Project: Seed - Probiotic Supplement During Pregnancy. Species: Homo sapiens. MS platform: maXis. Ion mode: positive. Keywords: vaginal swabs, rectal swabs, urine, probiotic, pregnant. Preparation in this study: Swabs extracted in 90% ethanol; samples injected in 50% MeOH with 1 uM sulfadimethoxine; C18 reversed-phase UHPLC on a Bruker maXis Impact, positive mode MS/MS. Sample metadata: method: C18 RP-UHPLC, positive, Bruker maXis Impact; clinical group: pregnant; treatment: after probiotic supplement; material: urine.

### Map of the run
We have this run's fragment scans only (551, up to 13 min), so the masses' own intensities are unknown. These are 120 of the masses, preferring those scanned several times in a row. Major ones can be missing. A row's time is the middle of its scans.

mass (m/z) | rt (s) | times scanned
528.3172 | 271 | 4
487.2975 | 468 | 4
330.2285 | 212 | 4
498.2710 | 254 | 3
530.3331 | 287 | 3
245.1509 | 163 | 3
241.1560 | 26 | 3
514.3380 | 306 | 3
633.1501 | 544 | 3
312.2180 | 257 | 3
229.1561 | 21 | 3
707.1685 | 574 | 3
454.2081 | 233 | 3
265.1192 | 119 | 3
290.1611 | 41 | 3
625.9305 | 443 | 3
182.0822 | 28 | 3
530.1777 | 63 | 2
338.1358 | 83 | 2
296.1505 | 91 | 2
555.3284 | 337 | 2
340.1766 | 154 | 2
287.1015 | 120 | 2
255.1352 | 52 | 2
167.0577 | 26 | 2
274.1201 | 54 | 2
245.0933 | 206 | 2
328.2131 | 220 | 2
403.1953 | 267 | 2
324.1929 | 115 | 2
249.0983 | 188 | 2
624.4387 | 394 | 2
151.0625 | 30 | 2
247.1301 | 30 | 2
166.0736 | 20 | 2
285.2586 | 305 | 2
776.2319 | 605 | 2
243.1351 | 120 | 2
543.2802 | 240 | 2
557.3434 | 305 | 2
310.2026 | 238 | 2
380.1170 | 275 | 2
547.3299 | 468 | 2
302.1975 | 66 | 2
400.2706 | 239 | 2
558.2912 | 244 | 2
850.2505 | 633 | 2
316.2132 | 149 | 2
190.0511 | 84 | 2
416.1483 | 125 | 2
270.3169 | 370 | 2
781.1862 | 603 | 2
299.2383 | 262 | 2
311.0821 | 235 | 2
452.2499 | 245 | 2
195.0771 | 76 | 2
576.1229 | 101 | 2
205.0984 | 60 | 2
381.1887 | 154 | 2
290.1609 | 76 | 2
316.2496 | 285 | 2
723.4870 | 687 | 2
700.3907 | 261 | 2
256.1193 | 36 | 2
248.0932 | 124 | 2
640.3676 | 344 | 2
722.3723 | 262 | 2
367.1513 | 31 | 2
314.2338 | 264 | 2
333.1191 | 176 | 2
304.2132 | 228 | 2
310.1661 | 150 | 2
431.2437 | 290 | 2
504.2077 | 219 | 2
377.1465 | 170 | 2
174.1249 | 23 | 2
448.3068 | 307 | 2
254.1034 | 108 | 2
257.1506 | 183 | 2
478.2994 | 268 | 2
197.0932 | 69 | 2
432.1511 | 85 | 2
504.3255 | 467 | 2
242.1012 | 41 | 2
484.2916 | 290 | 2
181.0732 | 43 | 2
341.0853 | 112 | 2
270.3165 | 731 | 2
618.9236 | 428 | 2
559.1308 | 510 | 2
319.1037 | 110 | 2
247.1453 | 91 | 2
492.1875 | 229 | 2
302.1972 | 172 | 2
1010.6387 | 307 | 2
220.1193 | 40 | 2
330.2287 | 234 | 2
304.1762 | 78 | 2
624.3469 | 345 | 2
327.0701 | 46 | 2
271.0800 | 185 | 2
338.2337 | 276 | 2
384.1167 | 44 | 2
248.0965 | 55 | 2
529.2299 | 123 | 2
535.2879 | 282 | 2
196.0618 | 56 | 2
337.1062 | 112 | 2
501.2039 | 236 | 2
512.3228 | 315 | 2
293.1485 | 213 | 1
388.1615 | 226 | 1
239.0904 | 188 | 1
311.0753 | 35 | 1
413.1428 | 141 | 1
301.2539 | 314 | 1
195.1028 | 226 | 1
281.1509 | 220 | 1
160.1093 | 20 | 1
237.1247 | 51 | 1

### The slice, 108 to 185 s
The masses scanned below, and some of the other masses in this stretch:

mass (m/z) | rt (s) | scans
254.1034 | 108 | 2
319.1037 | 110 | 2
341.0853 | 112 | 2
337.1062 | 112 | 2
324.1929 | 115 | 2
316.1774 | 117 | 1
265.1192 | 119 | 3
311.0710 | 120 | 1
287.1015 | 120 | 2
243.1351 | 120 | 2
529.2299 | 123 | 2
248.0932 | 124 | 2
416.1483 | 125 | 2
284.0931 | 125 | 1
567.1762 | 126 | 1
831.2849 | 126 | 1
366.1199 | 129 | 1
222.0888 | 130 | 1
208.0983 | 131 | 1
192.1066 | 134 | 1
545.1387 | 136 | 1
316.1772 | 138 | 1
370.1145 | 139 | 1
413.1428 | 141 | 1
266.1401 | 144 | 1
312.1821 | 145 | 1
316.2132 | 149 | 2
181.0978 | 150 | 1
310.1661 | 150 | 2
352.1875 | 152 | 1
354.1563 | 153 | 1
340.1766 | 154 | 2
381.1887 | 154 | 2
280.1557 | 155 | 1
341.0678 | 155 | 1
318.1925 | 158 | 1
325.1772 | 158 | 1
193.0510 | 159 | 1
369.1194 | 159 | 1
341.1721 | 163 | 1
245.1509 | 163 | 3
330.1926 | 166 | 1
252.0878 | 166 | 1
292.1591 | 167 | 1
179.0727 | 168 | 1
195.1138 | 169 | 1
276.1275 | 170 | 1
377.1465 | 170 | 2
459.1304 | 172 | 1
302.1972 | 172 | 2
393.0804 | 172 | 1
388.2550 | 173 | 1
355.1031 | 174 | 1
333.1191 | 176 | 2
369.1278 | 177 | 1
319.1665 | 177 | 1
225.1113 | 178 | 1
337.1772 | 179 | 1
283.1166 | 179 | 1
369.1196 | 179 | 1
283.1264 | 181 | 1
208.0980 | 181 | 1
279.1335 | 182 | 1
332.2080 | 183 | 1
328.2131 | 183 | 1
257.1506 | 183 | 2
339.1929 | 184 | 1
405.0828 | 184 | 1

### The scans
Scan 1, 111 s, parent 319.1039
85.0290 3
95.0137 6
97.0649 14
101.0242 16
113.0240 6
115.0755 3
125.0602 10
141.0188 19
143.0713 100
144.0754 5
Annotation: Ion C13H19O9+, likely [M+H]+ of C13H18O9; structure open. Confidence 0.89.
Peak assignments: 143.0713 = C7H11O3+ | 141.0188 = C6H5O4+ | 125.0602 = C7H9O2+ | 113.0240 = C5H5O3+ | 101.0242 = C4H5O3+ | 97.0649 = C6H9O+ | 95.0137 = C5H3O2+
Structure candidates for C13H18O9 [M+H]+, most likely first: CCC1OC(C)=C(OC2OC(C(=O)O)C(O)C(O)C2O)C1=O (in silico) (0.11) | CC1=C(OC2OC(C(=O)O)C(O)C(O)C2O)C(=O)CC(C)O1 (in silico) (0.04) | none of these (0.85)

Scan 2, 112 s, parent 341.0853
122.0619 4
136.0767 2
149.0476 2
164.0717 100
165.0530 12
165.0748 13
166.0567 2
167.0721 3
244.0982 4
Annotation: Appears at about the same time as scan 1, and together they fit one molecule, C13H18O9, as [M+H]+ there and [M+Na]+ here. That would make the ion C13H18NaO9+.

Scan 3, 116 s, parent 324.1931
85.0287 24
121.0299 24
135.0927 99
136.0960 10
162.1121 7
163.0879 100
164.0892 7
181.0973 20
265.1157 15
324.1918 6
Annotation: Tentative composition C16H26N3O4+. Confidence 0.51.
Peak assignments: 324.1918 = C16H26N3O4+ (precursor) | 181.0973 = C9H13N2O2+ | 163.0879 = C9H11N2O+ | 135.0927 = C8H11N2+ | 121.0299 = C7H5O2+ | 85.0287 = C4H5O2+

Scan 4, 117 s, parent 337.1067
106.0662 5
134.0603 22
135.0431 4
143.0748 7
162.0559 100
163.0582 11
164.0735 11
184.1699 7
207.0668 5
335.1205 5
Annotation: Composition C15H22KO6+; not identified further. Another ion of the same compound would help confirm this. Some main peaks are unassigned, so the spectrum may be mixed.

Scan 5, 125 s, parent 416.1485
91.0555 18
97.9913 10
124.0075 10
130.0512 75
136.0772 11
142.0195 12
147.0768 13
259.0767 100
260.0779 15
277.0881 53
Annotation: Fragments with one fitting formula: 147.0768 C5H11N2O3+, 136.0772 C8H10NO+, 130.0512 C5H8NO3+, 91.0555 C7H7+. No formula scored well. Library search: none.

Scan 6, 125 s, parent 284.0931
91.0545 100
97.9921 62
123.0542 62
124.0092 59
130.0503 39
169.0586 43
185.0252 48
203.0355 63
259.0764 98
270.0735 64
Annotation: Fragments with one fitting formula: 91.0545 C7H7+. No formula scored well. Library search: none.

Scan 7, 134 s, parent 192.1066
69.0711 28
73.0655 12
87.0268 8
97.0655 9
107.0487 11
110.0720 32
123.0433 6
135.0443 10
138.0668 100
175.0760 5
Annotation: Composition C8H18NO2S+; not identified further. A better scan would help confirm this. Some main peaks are unassigned, so the spectrum may be mixed.

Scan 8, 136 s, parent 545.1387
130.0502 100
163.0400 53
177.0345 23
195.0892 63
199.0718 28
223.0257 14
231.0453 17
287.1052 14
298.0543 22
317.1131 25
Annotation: Ion C21H29N4O9S2+, likely [M+H]+ of C21H28N4O9S2; structure open. Confidence 0.91. Class: Carboxylic acids and derivatives. A better scan would help confirm this.
Peak assignments: 199.0718 = C8H11N2O4+ | 163.0400 = C9H7O3+ | 130.0502 = C5H8NO3+
Structure candidates for C21H28N4O9S2 [M+H]+, most likely first: NC(CSSCC(NC(=O)CCC(NC(=O)Cc1ccccc1)C(=O)O)C(=O)NCC(=O)O)C(=O)O (in silico) (0.18) | none of these (0.82)

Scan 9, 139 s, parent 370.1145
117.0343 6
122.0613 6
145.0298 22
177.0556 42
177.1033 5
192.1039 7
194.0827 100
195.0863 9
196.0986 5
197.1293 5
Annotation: Ion C16H20NO9+, likely [M+H]+ of C16H19NO9; structure open. Confidence 0.81.
Peak assignments: 196.0986 = C10H14NO3+ | 194.0827 = C10H12NO3+ | 192.1039 = C11H14NO2+ | 177.0556 = C10H9O3+ | 145.0298 = C9H5O2+ | 122.0613 = C7H8NO+ | 117.0343 = C8H5O+
Structure candidates for C16H19NO9 [M+H]+, most likely first: COc1cc(C=CC(N)=O)ccc1OC1OC(C(=O)O)C(O)C(O)C1O (in silico) (0.14) | none of these (0.86)

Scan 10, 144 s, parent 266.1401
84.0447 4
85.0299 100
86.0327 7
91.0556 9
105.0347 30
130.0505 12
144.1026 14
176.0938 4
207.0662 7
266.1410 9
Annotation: Composition C14H20NO4+; not identified further. Confidence 1.00. Class: Benzene and substituted derivatives.
Peak assignments: 266.1410 = C14H20NO4+ (precursor) | 207.0662 = C11H11O4+ (loss of C3H9N) | 176.0938 = C7H14NO4+ (loss of C7H6) | 144.1026 = C7H14NO2+ | 130.0505 = C5H8NO3+ | 105.0347 = C7H5O+ | 91.0556 = C7H7+ | 85.0299 = C4H5O2+ | 84.0447 = C4H6NO+

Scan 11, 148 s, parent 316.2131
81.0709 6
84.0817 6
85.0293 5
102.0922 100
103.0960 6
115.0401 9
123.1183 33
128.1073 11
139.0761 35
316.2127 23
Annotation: A weak lead: CAR 9:1;O, C16H29NO5, [M+H]+. A better scan would help confirm this. Confidence 0.61.
Peak assignments: 316.2127 = C16H30NO5+ (precursor) | 139.0761 = C8H11O2+ | 128.1073 = C7H14NO+ | 123.1183 = C9H15+ | 115.0401 = C5H7O3+ | 102.0922 = C5H12NO+ | 85.0293 = C4H5O2+ | 84.0817 = C5H10N+ | 81.0709 = C6H9+

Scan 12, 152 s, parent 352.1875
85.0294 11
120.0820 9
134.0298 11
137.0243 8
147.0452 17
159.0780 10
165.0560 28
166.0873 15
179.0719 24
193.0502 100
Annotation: Ion C17H26N3O5+, likely [M+H]+ of C17H25N3O5; structure open. A better scan would help confirm this. Confidence 0.84.
Peak assignments: 193.0502 = C10H9O4+ | 179.0719 = C10H11O3+ | 166.0873 = C9H12NO2+ | 165.0560 = C9H9O3+ | 159.0780 = C6H11N2O3+ | 147.0452 = C9H7O2+ | 137.0243 = C7H5O3+ | 120.0820 = C8H10N+ | 85.0294 = C4H5O2+
Structure candidates for C17H25N3O5 [M+H]+, most likely first: Val-Ser-Phe, CC(C)C(N)C(=O)NC(CO)C(=O)NC(Cc1ccccc1)C(=O)O (0.45) | none of these (0.55)

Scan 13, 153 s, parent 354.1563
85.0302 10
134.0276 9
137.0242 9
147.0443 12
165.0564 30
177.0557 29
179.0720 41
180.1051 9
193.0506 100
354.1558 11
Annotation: Tentative composition C17H24NO7+. Confidence 0.61.
Peak assignments: 354.1558 = C17H24NO7+ (precursor) | 193.0506 = C10H9O4+ | 179.0720 = C10H11O3+ | 177.0557 = C10H9O3+ | 165.0564 = C9H9O3+ | 147.0443 = C9H7O2+ | 137.0242 = C7H5O3+ | 85.0302 = C4H5O2+

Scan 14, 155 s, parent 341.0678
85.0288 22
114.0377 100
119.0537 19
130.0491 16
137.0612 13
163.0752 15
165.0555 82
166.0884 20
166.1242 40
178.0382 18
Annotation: [M+H]+ of C11H20N2O4S3, probably Thujan-3-ol, CC(=O)NC(CSC(S)=NCCCC[S+](C)[O-])C(=O)O. Confidence 0.73.
Peak assignments: 166.1242 = C10H16NO+ | 166.0884 = C9H12NO2+ | 165.0555 = C9H9O3+ | 137.0612 = C8H9O2+ | 119.0537 = C5H11OS+ (piece *CCCC[S+](C)[O-]) | 114.0377 = C5H8NS+ | 85.0288 = C4H5O2+
Structure candidates for C11H20N2O4S3 [M+H]+, most likely first: Thujan-3-ol, CC(=O)NC(CSC(S)=NCCCC[S+](C)[O-])C(=O)O (0.73) | none of these (0.27)

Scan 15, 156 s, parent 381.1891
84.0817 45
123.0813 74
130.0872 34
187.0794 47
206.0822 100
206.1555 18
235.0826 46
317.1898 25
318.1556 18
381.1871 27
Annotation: Fragments with one fitting formula: 84.0817 C5H10N+. Tentative formulas, best first: C16H33N2O4S2+, score 0.22. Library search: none.

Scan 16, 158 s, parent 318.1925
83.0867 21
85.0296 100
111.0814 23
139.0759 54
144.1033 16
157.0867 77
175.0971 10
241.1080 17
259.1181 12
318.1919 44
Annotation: acylcarnitine; CAR 8:1;O2; C15H27NO6; [M+H]+.
Peak assignments: 318.1919 = C15H28NO6+ (precursor) | 259.1181 = C12H19O6+ (loss of C3H9N) | 241.1080 = C12H17O5+ | 175.0971 = C8H15O4+ | 157.0867 = C8H13O3+ | 144.1033 = C7H14NO2+ | 139.0759 = C8H11O2+ | 111.0814 = C7H11O+ | 85.0296 = C4H5O2+ | 83.0867 = C6H11+

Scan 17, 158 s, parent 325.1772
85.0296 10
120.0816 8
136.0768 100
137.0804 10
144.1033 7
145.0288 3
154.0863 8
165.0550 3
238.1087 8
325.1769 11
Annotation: Tentative composition C16H25N2O5+. This spectrum alone may not be enough to confirm it. Confidence 0.69.
Peak assignments: 325.1769 = C16H25N2O5+ (precursor) | 238.1087 = C12H16NO4+ (loss of C4H9NO) | 154.0863 = C8H12NO2+ | 144.1033 = C7H14NO2+ | 136.0768 = C8H10NO+ | 120.0816 = C8H10N+ | 85.0296 = C4H5O2+

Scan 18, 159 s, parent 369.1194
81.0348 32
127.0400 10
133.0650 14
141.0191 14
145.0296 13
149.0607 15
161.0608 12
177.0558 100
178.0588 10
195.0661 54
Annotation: [M+H]+ of C17H20O9; probably 3-O-Feruloylquinic acid, COc1cc(C=CC(=O)OC2CC(O)(C(=O)O)CC(O)C2O)ccc1O or a near isomer. Confidence 0.88.
Peak assignments: 195.0661 = C10H11O4+ | 177.0558 = C10H9O3+ | 161.0608 = C10H9O2+ | 149.0607 = C9H9O2+ | 145.0296 = C9H5O2+ | 141.0191 = C6H5O4+ | 133.0650 = C9H9O+ | 127.0400 = C6H7O3+ | 81.0348 = C5H5O+
Structure candidates for C17H20O9 [M+H]+, most likely first: 3-O-Feruloylquinic acid, COc1cc(C=CC(=O)OC2CC(O)(C(=O)O)CC(O)C2O)ccc1O (0.48) | COc1ccc(C=CC(=O)OC2CC(O)(C(=O)O)CC(O)C2O)cc1O (0.10) | COc1ccc(C=CC(=O)OC2C(O)CC(O)(C(=O)O)CC2O)cc1O (0.08) | 4-Feruloylquinic acid, COc1cc(C=CC(=O)OC2C(O)CC(O)(C(=O)O)CC2O)ccc1O (0.03) | none of these (0.31)

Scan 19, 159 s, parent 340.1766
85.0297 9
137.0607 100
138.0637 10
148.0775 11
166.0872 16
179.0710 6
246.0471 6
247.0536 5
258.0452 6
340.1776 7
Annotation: Appears at about the same time as scan 16, and the two masses fit one molecule, C15H27NO6, as [M+H]+ there and [M+Na]+ here. Without that clue: Ion C17H26NO6+, likely [M+H]+ of C17H25NO6; structure open. Confidence 0.83.
Peak assignments: 340.1776 = C17H26NO6+ (precursor) | 179.0710 = C10H11O3+ | 166.0872 = C9H12NO2+ | 148.0775 = C9H10NO+ | 137.0607 = C8H9O2+ | 85.0297 = C4H5O2+
Structure candidates for C17H25NO6 [M+H]+, most likely first: COc1cc(CCC(=O)OC(CC(=O)[O-])C[N+](C)(C)C)ccc1O (in silico) (0.14) | none of these (0.86)

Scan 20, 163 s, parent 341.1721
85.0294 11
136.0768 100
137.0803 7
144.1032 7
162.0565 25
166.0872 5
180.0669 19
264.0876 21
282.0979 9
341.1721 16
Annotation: Fragments with one fitting formula: 85.0294 C4H5O2+. Tentative formulas, best first: C16H25N2O6+, score 0.38. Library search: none.

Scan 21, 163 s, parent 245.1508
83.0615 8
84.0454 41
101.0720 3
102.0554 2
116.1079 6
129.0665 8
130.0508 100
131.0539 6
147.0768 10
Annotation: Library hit: CCCCCC(=O)NC(CCC(N)=O)C(=O)O; C11H20N2O4; [M+H]+.
Peak assignments: 147.0768 = C5H11N2O3+ (piece *NC(CCC(N)=O)C(=O)O) | 130.0508 = C5H8NO3+ (piece *C(CCC(N)=O)C(=O)O) | 129.0665 = C5H9N2O2+ | 116.1079 = C6H14NO+ (piece *NC(=O)CCCCC) | 102.0554 = C4H8NO2+ | 101.0720 = C4H9N2O+ | 84.0454 = C4H6NO+ | 83.0615 = C4H7N2+

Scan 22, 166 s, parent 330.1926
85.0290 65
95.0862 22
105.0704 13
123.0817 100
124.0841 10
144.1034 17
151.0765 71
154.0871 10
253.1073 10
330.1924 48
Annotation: CAR 9:2;O2, C16H27NO6, [M+H]+; acylcarnitine by its class-specific fragments. The places of the oxygens and of any double bond are not determined.
Peak assignments: 330.1924 = C16H28NO6+ (precursor) | 253.1073 = C13H17O5+ | 154.0871 = C8H12NO2+ | 151.0765 = C9H11O2+ | 144.1034 = C7H14NO2+ | 123.0817 = C8H11O+ | 105.0704 = C8H9+ | 95.0862 = C7H11+ | 85.0290 = C4H5O2+

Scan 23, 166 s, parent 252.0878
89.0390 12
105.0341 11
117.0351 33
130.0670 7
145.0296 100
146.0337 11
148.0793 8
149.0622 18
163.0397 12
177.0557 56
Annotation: Composition C12H14NO5+; not identified further. Confidence 0.99.
Peak assignments: 177.0557 = C10H9O3+ (loss of C2H5NO2) | 163.0397 = C9H7O3+ (loss of C3H7NO2) | 145.0296 = C9H5O2+ | 130.0670 = C9H8N+ | 117.0351 = C8H5O+ | 105.0341 = C7H5O+ | 89.0390 = C7H5+

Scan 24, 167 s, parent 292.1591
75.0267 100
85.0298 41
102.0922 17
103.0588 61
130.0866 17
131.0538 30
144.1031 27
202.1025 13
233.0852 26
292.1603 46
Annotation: Tentative composition C13H26NO4S+. Confidence 0.76.
Peak assignments: 292.1603 = C13H26NO4S+ (precursor) | 233.0852 = C10H17O4S+ (loss of C3H9N) | 144.1031 = C7H14NO2+ | 131.0538 = C6H11OS+ | 130.0866 = C6H12NO2+ | 103.0588 = C5H11S+ | 102.0922 = C5H12NO+ | 85.0298 = C4H5O2+ | 75.0267 = C3H7S+

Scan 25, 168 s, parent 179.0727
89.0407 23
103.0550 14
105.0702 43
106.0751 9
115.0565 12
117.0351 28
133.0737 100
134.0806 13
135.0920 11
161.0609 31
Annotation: Neutral losses: CH2O2 + H2O to 115.0565. Fragments with one fitting formula: 103.0550 C8H7+. No formula scored well. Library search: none.

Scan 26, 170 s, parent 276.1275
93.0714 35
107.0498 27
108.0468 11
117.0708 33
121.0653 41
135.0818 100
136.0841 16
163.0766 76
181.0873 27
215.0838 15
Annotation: Tentative composition C12H22NO4S+. Confidence 0.66.
Peak assignments: 181.0873 = C10H13O3+ | 163.0766 = C10H11O2+ | 135.0818 = C9H11O+ | 121.0653 = C8H9O+ | 117.0708 = C9H9+ | 107.0498 = C7H7O+ | 93.0714 = C7H9+

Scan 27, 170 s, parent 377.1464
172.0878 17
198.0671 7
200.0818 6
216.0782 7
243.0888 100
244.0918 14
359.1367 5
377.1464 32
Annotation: Putatively Riboflavin (C17H20N4O6, [M+H]+): Cc1cc2nc3c(=O)[nH]c(=O)nc-3n(CC(O)C(O)C(O)CO)c2cc1C.
Peak assignments: 377.1464 = C17H21N4O6+ (precursor) | 359.1367 = C17H19N4O5+ (loss of H2O) | 198.0671 = C11H8N3O+ | 172.0878 = C10H10N3+

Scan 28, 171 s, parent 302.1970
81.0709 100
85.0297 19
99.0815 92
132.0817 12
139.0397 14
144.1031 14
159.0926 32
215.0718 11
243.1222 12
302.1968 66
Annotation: Ion C15H28NO5+, likely [M+H]+ of C15H27NO5; structure open. Confidence 0.71.
Peak assignments: 302.1968 = C15H28NO5+ (precursor) | 144.1031 = C7H14NO2+ | 139.0397 = C7H7O3+ | 132.0817 = C9H10N+ | 99.0815 = C6H11O+ | 85.0297 = C4H5O2+ | 81.0709 = C6H9+

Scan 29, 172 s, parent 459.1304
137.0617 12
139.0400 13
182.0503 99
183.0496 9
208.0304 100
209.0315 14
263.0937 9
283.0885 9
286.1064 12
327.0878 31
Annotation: [M+H]+ of C16H22N6O8S; best candidate, uncertain: CSc1nc(NC(=O)NC(C(=O)O)C(C)O)c2ncn(C3OC(CO)C(O)C3O)c2n1. Confidence 0.69.
Peak assignments: 286.1064 = C11H16N3O6+ | 139.0400 = C7H7O3+
Structure candidates for C16H22N6O8S [M+H]+, most likely first: CSc1nc(NC(=O)NC(C(=O)O)C(C)O)c2ncn(C3OC(CO)C(O)C3O)c2n1 (0.69) | none of these (0.31)

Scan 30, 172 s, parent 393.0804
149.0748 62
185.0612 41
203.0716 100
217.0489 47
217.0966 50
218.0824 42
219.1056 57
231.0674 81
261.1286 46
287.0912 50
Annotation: Neutral losses: C6H8O6 to 217.0489. No formula scored well. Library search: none.

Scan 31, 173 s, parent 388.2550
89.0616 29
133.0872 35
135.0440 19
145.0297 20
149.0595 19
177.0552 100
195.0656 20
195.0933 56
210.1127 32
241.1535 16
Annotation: Composition C16H38NO9+; not identified further. A better scan would help confirm this. Confidence 0.96.
Peak assignments: 210.1127 = C11H16NO3+ | 195.0656 = C10H11O4+ | 177.0552 = C10H9O3+ | 145.0297 = C9H5O2+ | 135.0440 = C8H7O2+ | 133.0872 = C6H13O3+ | 89.0616 = C4H9O2+

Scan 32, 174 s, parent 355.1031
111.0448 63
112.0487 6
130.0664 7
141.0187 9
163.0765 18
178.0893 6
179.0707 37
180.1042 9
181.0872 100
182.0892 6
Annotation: Neutral losses: C6H8O6 to 179.0707. Fragments with one fitting formula: 130.0664 C9H8N+. No formula scored well. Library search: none.

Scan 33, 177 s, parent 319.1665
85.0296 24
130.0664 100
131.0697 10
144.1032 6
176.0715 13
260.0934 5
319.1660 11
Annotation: [M+H]+ of C17H22N2O4; best candidate, uncertain: C[N+](C)(C)CC(CC(=O)[O-])OC(=O)Cc1c[nH]c2ccccc12. Confidence 0.64.
Peak assignments: 319.1660 = C17H23N2O4+ (precursor) | 260.0934 = C14H14NO4+ (loss of C3H9N) | 176.0715 = C10H10NO2+ | 144.1032 = C7H14NO2+ | 130.0664 = C9H8N+ | 85.0296 = C4H5O2+
Structure candidates for C17H22N2O4 [M+H]+, most likely first: C[N+](C)(C)CC(CC(=O)[O-])OC(=O)Cc1c[nH]c2ccccc12 (0.64) | none of these (0.36)

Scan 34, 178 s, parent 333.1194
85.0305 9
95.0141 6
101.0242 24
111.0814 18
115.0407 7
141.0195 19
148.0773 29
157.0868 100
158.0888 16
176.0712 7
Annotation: Tentative composition C14H21O9+. This spectrum alone may not be enough to confirm it. Confidence 0.55.
Peak assignments: 157.0868 = C8H13O3+ | 141.0195 = C6H5O4+ | 115.0407 = C5H7O3+ | 111.0814 = C7H11O+ | 101.0242 = C4H5O3+ | 95.0141 = C5H3O2+

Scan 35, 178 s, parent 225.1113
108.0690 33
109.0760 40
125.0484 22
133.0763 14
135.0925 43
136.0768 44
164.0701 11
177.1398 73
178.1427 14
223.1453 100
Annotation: Tentative composition C10H18NaO4+. Another ion of the same compound would help confirm this. Some main peaks are unassigned, so the spectrum may be mixed.

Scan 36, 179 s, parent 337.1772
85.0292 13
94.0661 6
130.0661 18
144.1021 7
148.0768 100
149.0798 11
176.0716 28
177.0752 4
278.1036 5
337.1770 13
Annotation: Tentative composition C17H25N2O5+. Confidence 0.66.
Peak assignments: 337.1770 = C17H25N2O5+ (precursor) | 278.1036 = C14H16NO5+ (loss of C3H9N) | 176.0716 = C10H10NO2+ | 148.0768 = C9H10NO+ | 144.1021 = C7H14NO2+ | 130.0661 = C9H8N+ | 94.0661 = C6H8N+ | 85.0292 = C4H5O2+
Structure candidates for C17H24N2O5 [M+H]+, most likely first: C[N+](C)(C)CC(CC(=O)[O-])OC(=O)CCC(=O)Nc1ccccc1 (in silico) (0.14) | none of these (0.86)

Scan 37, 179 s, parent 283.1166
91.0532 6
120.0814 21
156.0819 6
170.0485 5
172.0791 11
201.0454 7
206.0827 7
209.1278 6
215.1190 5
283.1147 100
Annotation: Fragments with one fitting formula: 156.0819 C11H10N+, 120.0814 C8H10N+. No formula scored well. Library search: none.

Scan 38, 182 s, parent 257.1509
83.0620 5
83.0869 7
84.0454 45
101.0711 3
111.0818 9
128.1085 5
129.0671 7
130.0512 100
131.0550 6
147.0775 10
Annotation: Ion C12H21N2O4+, likely [M+H]+ of C12H20N2O4; structure open. Confidence 0.72. Class: Carboxylic acids and derivatives.
Peak assignments: 147.0775 = C5H11N2O3+ | 130.0512 = C5H8NO3+ | 129.0671 = C5H9N2O2+ | 128.1085 = C7H14NO+ | 111.0818 = C7H11O+ | 84.0454 = C4H6NO+ | 83.0869 = C6H11+ | 83.0620 = C4H7N2+
Structure candidates for C12H20N2O4 [M+H]+, most likely first: N(2)-[(2E)-3-methylhex-2-enoyl]-glutamine, CCCC(C)=CC(=O)NC(CCC(N)=O)C(=O)O (0.17) | 5-amino-2-(hept-2-enoylamino)-5-oxopentanoic acid, CCCCC=CC(=O)NC(CCC(N)=O)C(=O)O (in silico) (0.06) | none of these (0.77)

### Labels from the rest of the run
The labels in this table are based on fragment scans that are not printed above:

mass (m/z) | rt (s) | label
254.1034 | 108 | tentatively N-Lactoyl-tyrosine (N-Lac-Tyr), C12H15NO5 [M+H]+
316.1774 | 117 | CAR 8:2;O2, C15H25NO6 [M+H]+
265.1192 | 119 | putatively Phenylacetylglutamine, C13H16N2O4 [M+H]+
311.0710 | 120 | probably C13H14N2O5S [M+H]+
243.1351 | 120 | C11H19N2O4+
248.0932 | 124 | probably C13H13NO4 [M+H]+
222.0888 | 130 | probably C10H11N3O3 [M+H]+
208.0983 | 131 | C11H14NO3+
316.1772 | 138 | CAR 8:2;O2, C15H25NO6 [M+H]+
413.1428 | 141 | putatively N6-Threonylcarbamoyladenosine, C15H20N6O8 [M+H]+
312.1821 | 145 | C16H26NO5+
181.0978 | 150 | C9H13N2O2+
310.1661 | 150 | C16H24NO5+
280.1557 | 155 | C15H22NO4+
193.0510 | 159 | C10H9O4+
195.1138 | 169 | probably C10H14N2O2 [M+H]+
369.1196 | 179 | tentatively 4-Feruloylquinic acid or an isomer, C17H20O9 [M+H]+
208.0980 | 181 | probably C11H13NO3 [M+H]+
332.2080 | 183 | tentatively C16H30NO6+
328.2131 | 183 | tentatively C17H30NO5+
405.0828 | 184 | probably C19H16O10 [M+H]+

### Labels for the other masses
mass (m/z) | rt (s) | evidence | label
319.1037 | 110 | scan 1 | probably C13H18O9 [M+H]+
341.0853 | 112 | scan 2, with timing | probably [M+Na]+ of the molecule that gives 319.1037 (C13H18O9)
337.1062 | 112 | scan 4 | probably C15H22KO6+ (the spectrum may be mixed)
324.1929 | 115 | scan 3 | tentatively C16H26N3O4+
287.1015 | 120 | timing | probably [M+Na]+ of the molecule that gives 265.1192 (putatively Phenylacetylglutamine)
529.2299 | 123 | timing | probably [2M+H]+ of the molecule that gives 265.1192 (putatively Phenylacetylglutamine)
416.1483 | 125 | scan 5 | unassigned
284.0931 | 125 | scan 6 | unassigned
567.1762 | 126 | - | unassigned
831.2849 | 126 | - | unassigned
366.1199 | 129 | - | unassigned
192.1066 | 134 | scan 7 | probably C8H18NO2S+ (the spectrum may be mixed)
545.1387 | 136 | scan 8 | probably C21H28N4O9S2 [M+H]+
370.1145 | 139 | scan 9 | probably C16H19NO9 [M+H]+
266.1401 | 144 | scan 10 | C14H20NO4+
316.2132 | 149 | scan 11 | tentatively CAR 9:1;O, C16H29NO5 [M+H]+
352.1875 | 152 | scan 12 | probably C17H25N3O5 [M+H]+
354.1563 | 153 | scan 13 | tentatively C17H24NO7+
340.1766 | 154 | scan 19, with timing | probably C17H25NO6 [M+H]+, though it may just be [M+Na]+ of the molecule that gives 318.1925 (CAR 8:1;O2)
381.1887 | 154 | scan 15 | unassigned
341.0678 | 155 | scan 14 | likely Thujan-3-ol, C11H20N2O4S3 [M+H]+
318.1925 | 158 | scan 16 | CAR 8:1;O2, C15H27NO6 [M+H]+
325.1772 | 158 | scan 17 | tentatively C16H25N2O5+
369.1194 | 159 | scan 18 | likely 3-O-Feruloylquinic acid or an isomer, C17H20O9 [M+H]+
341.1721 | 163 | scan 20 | unassigned
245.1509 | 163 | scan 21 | putatively CCCCCC(=O)NC(CCC(N)=O)C(=O)O, C11H20N2O4 [M+H]+
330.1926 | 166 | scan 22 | CAR 9:2;O2, C16H27NO6 [M+H]+
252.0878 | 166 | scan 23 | C12H14NO5+
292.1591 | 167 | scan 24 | tentatively C13H26NO4S+
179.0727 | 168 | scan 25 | unassigned
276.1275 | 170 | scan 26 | tentatively C12H22NO4S+
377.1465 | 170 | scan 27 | putatively Riboflavin, C17H20N4O6 [M+H]+
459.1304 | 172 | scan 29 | tentatively CSc1nc(NC(=O)NC(C(=O)O)C(C)O)c2ncn(C3OC(CO)C(O)C3O)c2n1, C16H22N6O8S [M+H]+
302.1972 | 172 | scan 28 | probably C15H27NO5 [M+H]+
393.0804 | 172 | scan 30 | unassigned
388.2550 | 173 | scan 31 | probably C16H38NO9+
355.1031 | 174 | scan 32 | unassigned
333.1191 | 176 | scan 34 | tentatively C14H21O9+
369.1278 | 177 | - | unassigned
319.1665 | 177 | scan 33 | tentatively C[N+](C)(C)CC(CC(=O)[O-])OC(=O)Cc1c[nH]c2ccccc12, C17H22N2O4 [M+H]+
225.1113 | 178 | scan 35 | tentatively C10H18NaO4+ (the spectrum may be mixed)
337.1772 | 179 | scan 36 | tentatively C17H25N2O5+
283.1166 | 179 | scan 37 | unassigned
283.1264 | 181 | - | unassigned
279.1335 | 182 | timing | probably [M+Na]+ of the molecule that gives 257.1506 (C12H20N2O4)
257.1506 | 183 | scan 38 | probably C12H20N2O4 [M+H]+
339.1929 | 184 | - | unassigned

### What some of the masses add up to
- At 110 s, 2 masses probably come from one molecule, C13H18O9: 319.1037 [M+H]+ and 341.0853 [M+Na]+.
- At 119 s, 3 masses probably come from one molecule, putatively Phenylacetylglutamine (C13H16N2O4): 265.1192 [M+H]+, 287.1015 [M+Na]+ and 529.2299 [2M+H]+.
- At 183 s, 2 masses probably come from one molecule, C12H20N2O4: 257.1506 [M+H]+ and 279.1335 [M+Na]+.